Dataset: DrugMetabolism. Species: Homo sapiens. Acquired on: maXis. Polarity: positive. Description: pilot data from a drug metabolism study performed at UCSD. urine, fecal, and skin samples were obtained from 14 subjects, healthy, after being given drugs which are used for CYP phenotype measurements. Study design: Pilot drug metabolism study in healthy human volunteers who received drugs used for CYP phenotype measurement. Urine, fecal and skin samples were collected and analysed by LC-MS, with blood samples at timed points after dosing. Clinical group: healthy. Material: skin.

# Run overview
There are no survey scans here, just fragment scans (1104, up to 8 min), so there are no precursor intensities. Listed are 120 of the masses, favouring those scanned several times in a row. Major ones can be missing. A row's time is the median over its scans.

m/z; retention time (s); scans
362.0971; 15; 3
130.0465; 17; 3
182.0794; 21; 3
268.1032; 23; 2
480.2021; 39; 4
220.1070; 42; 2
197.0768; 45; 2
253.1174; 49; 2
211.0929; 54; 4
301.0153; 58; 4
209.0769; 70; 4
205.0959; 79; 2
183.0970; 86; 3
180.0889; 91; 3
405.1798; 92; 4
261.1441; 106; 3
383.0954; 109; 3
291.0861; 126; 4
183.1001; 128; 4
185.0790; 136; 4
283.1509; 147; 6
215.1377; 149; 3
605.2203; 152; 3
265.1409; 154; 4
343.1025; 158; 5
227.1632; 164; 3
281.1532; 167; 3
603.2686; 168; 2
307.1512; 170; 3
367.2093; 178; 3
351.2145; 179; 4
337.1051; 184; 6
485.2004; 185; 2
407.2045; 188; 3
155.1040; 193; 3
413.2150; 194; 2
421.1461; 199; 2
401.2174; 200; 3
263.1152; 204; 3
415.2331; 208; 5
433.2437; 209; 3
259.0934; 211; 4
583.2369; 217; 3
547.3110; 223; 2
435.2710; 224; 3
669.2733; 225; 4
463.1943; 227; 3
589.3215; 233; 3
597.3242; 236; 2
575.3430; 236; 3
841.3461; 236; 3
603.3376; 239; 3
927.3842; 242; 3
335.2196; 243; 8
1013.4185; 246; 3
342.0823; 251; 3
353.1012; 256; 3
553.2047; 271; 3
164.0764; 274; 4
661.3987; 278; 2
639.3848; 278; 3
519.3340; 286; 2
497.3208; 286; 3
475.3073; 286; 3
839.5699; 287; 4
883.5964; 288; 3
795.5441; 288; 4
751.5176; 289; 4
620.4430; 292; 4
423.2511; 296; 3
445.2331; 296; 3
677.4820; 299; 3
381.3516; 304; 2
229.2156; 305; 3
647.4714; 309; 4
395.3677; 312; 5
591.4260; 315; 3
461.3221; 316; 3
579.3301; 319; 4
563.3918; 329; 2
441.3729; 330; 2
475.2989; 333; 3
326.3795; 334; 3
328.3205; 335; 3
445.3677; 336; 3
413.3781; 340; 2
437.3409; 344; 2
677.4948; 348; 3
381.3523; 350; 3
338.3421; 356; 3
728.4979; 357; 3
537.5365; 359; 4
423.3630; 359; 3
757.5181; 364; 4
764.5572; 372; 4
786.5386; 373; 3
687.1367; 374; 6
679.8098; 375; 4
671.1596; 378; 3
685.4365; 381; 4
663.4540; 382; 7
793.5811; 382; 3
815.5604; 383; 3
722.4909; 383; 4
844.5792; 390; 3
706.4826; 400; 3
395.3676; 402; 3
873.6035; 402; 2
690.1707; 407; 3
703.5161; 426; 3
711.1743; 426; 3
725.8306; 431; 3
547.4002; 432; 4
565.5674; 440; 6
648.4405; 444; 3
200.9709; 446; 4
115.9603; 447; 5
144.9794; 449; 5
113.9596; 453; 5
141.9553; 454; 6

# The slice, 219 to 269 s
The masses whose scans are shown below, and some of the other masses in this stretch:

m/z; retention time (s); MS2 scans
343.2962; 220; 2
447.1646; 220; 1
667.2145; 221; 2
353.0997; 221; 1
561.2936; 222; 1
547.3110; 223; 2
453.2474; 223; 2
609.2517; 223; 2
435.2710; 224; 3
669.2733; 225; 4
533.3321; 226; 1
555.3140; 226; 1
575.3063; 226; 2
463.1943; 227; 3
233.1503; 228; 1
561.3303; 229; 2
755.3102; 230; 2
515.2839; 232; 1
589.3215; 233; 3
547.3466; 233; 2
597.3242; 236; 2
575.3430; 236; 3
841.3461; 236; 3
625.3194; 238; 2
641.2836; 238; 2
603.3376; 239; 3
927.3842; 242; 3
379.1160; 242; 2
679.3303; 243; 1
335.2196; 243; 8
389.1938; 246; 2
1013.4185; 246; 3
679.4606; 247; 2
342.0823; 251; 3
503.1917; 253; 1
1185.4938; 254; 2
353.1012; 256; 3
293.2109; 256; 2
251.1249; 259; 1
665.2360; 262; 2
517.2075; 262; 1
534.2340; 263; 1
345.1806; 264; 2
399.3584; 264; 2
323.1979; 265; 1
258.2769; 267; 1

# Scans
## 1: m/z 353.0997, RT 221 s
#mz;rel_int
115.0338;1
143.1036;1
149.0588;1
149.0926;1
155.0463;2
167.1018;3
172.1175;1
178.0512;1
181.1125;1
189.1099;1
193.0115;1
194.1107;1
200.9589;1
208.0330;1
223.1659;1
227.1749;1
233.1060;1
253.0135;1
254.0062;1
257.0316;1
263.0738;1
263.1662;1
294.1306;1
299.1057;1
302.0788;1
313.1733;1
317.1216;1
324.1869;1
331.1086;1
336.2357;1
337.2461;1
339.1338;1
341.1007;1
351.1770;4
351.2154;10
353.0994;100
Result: Composition C18H18NaO6+; not identified further. This ion alone may not settle the call.

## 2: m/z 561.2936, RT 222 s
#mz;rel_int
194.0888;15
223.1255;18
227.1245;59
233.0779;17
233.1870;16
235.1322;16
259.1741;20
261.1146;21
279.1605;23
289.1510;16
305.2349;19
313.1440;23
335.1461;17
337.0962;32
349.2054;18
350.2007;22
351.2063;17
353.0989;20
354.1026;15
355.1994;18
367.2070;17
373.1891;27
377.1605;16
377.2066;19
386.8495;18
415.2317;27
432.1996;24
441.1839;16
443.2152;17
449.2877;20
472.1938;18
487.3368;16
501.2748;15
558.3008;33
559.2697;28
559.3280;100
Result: Precursor loses C2H4O2 to 501.2748, C6H10O4 to 415.2317.

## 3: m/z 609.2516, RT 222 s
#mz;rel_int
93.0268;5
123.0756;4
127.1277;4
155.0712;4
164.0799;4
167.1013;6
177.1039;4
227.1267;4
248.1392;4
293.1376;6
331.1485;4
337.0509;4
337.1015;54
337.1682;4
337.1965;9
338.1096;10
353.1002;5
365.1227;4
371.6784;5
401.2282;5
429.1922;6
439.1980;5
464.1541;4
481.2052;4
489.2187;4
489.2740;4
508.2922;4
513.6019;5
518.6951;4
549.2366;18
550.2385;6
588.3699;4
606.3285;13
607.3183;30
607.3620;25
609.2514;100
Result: Tentative composition C28H42NaO13+. A better scan would help confirm this.

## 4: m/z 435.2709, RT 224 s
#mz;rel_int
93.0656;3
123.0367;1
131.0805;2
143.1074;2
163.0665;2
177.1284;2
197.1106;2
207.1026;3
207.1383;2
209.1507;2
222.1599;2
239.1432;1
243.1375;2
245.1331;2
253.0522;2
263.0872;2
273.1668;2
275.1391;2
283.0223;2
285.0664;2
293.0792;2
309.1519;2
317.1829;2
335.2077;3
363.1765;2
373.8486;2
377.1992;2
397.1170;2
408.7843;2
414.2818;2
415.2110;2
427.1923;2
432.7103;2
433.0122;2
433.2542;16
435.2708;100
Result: By mass alone: 143.1074 C8H15O2+.

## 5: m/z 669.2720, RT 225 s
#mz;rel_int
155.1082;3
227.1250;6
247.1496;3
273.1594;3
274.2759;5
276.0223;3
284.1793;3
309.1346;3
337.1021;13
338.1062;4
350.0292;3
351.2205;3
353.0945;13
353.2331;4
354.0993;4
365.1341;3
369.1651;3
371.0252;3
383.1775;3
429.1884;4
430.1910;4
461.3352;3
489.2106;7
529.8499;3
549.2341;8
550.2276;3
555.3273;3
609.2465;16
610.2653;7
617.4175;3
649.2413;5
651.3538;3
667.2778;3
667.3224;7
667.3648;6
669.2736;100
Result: Precursor loses C2H4O2 to 609.2465, C6H12O6 to 489.2106.

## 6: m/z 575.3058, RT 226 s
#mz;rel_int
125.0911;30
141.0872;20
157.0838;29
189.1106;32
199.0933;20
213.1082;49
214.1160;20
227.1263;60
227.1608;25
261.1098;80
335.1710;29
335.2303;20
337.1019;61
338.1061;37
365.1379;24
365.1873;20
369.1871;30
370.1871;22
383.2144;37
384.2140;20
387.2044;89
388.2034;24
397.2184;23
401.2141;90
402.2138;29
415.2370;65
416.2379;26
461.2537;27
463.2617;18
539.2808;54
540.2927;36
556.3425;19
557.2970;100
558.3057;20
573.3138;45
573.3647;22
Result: Composition C28H47O12+; not identified further. A better scan would help confirm this.

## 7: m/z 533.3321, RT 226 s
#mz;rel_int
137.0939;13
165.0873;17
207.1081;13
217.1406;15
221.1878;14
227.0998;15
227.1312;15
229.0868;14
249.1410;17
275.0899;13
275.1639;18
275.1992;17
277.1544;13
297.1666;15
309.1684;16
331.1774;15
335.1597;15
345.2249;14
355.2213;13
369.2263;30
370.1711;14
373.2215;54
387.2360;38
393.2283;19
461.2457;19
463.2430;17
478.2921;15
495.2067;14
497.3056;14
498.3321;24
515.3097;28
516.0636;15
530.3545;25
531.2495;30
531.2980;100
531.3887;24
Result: Tentative composition C27H49O10+. A better scan would help confirm this.

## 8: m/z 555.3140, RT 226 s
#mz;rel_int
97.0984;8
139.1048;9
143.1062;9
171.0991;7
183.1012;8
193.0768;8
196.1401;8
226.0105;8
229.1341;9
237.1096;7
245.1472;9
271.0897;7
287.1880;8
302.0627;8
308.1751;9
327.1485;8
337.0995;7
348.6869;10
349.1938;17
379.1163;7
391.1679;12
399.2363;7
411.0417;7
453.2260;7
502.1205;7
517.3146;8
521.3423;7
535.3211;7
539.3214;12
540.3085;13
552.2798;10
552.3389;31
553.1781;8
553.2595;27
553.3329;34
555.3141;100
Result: Tentative composition C27H48NaO10+. This ion alone may not settle the call.

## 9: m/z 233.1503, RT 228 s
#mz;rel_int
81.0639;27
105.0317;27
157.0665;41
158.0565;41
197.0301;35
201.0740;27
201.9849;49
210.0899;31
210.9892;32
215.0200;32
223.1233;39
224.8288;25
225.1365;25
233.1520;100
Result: Tentative composition C13H22NaO2+. This ion alone may not settle the call.

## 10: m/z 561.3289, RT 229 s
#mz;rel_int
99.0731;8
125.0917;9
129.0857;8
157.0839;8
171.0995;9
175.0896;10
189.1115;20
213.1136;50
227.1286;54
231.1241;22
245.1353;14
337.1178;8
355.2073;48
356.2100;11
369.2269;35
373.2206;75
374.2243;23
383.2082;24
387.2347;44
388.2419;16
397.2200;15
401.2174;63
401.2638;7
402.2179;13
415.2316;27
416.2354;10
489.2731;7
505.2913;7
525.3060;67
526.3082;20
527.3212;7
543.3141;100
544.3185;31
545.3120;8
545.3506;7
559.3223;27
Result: Tentative composition C28H49O11+.
Peaks: 157.0839: C8H13O3+ | 171.0995: C9H15O3+ | 189.1115: C9H17O4+ | 227.1286: C12H19O4+ | 231.1241: C11H19O5+ | 245.1353: C12H21O5+ | 355.2073: C19H31O6+ | 369.2269: C20H33O6+ (C8H16O5 lost) | 373.2206: C19H33O7+ (C9H16O4 lost) | 383.2082: C20H31O7+ (C8H18O4 lost) | 387.2347: C20H35O7+ (C8H14O4 lost) | 397.2200: C21H33O7+ (C7H16O4 lost) | 401.2174: C20H33O8+ (C8H16O3 lost) | 401.2638: C25H37O4+ | 415.2316: C21H35O8+ (C7H14O3 lost) | 525.3060: C28H45O9+ (2 H2O lost) | 543.3141: C28H47O10+ (H2O lost)

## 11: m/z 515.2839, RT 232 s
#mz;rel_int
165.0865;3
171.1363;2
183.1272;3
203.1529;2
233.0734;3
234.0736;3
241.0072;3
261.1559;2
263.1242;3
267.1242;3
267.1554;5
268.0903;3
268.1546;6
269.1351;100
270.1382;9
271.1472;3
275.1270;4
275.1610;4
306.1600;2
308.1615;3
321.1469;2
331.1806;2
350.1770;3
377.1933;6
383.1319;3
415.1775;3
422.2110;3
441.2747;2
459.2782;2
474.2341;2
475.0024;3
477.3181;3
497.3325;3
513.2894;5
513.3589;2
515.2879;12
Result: [2M+Na]+ of C12H22O5; best candidate, uncertain: dibutyl (s)-malate, CCCCOC(=O)CC(O)C(=O)OCCCC. This ion alone may not settle the call. Estimated probability 0.69.
Peaks: 377.1933: C21H29O6+

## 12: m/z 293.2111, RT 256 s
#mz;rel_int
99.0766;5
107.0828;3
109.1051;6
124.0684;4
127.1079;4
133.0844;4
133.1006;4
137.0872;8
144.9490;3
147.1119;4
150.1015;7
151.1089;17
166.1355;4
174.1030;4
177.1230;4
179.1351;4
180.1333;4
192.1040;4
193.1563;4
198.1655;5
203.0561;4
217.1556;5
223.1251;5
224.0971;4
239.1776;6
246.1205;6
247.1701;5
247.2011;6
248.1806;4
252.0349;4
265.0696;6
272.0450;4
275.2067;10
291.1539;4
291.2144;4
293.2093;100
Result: Composition C18H29O3+; not identified further. A better scan would help confirm this.

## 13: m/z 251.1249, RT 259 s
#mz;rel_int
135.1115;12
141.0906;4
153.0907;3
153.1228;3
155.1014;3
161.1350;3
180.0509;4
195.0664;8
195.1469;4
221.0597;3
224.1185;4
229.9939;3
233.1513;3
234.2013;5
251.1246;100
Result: Tentative composition C12H20NaO4+. A better scan would help confirm this.

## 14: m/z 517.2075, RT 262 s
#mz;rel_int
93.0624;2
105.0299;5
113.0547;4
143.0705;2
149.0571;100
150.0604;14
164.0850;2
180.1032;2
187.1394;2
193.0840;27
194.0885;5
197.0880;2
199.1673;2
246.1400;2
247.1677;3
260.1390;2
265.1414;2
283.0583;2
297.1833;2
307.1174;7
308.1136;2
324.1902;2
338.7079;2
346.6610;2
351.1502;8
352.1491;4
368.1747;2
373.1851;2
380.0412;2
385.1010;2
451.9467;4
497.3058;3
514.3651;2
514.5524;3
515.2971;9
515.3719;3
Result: Tentative composition C27H33O10+. This ion alone may not settle the call. Much of the strong signal is not assigned to this ion.

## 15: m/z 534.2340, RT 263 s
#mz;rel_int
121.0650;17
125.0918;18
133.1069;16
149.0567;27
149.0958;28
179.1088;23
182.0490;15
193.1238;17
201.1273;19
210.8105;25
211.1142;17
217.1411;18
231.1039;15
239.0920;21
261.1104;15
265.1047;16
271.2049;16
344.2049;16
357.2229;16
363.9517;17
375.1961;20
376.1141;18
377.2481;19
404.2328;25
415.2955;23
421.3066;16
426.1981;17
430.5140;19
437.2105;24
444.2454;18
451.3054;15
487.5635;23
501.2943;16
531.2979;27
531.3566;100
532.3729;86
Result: Composition C27H36NO10+; not identified further. A better scan would help confirm this.

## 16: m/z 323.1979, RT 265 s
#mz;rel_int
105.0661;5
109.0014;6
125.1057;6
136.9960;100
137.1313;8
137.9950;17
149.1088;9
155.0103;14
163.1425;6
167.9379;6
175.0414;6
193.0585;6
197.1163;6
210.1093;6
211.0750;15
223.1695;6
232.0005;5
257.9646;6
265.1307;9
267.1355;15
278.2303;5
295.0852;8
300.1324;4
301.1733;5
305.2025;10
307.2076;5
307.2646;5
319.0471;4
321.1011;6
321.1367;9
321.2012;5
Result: Tentative composition C15H32O5P+. A better scan would help confirm this. Much of the strong signal is not assigned to this ion.

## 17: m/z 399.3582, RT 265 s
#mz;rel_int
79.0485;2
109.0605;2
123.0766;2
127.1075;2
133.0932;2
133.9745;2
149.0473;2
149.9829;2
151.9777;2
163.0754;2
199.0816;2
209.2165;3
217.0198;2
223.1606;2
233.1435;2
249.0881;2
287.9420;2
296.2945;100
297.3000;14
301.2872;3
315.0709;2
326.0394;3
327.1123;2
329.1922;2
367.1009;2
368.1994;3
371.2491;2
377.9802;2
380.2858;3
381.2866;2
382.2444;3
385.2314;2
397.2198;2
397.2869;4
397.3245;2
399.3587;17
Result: Tentative composition C23H47N2O3+. Estimated probability 0.68.
Ranked candidates for C23H46N2O3 [M+H]+: pendecamaine, CCCCCCCCCCCCCCCC(=O)NCCC[N+](C)(C)CC(=O)[O-]: 46% | something else: 54%
Peaks: 296.2945: C19H38NO+ (C4H9NO2 lost) | 399.3587: C23H47N2O3+ precursor

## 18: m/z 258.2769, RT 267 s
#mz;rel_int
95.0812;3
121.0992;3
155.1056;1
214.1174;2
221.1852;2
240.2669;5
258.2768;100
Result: Tentative composition C16H36NO+. A better scan would help confirm this.

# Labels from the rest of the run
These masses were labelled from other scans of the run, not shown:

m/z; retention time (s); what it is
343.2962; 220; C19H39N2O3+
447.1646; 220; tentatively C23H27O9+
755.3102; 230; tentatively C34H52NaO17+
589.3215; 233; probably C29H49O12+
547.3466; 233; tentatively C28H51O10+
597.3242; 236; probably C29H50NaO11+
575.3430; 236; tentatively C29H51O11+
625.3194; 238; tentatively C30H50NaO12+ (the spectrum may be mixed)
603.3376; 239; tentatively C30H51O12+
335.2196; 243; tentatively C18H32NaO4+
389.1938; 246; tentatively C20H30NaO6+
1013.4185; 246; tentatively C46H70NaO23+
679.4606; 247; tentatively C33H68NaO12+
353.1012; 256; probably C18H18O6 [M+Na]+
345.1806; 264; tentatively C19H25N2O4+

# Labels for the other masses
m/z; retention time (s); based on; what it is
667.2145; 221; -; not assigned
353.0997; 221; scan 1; probably C18H18NaO6+
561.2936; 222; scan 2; not assigned
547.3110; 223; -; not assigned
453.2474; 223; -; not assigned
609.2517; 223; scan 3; tentatively C28H42NaO13+
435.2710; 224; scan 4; not assigned
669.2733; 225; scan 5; not assigned
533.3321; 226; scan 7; tentatively C27H49O10+
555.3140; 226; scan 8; tentatively C27H48NaO10+
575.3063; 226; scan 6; probably C28H47O12+
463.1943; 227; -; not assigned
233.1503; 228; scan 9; tentatively C13H22NaO2+
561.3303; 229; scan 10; tentatively C28H49O11+
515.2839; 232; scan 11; tentatively dibutyl (s)-malate, C12H22O5 [2M+Na]+, usually a lab contaminant
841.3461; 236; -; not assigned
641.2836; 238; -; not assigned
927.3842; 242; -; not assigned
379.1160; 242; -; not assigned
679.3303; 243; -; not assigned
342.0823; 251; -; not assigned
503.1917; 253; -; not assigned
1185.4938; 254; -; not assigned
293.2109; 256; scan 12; probably C18H29O3+
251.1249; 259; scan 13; tentatively C12H20NaO4+
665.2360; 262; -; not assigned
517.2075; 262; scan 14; tentatively C27H33O10+ (the spectrum may be mixed)
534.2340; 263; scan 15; probably C27H36NO10+
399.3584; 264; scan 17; tentatively C23H47N2O3+
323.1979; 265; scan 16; tentatively C15H32O5P+ (the spectrum may be mixed)
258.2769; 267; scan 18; tentatively C16H36NO+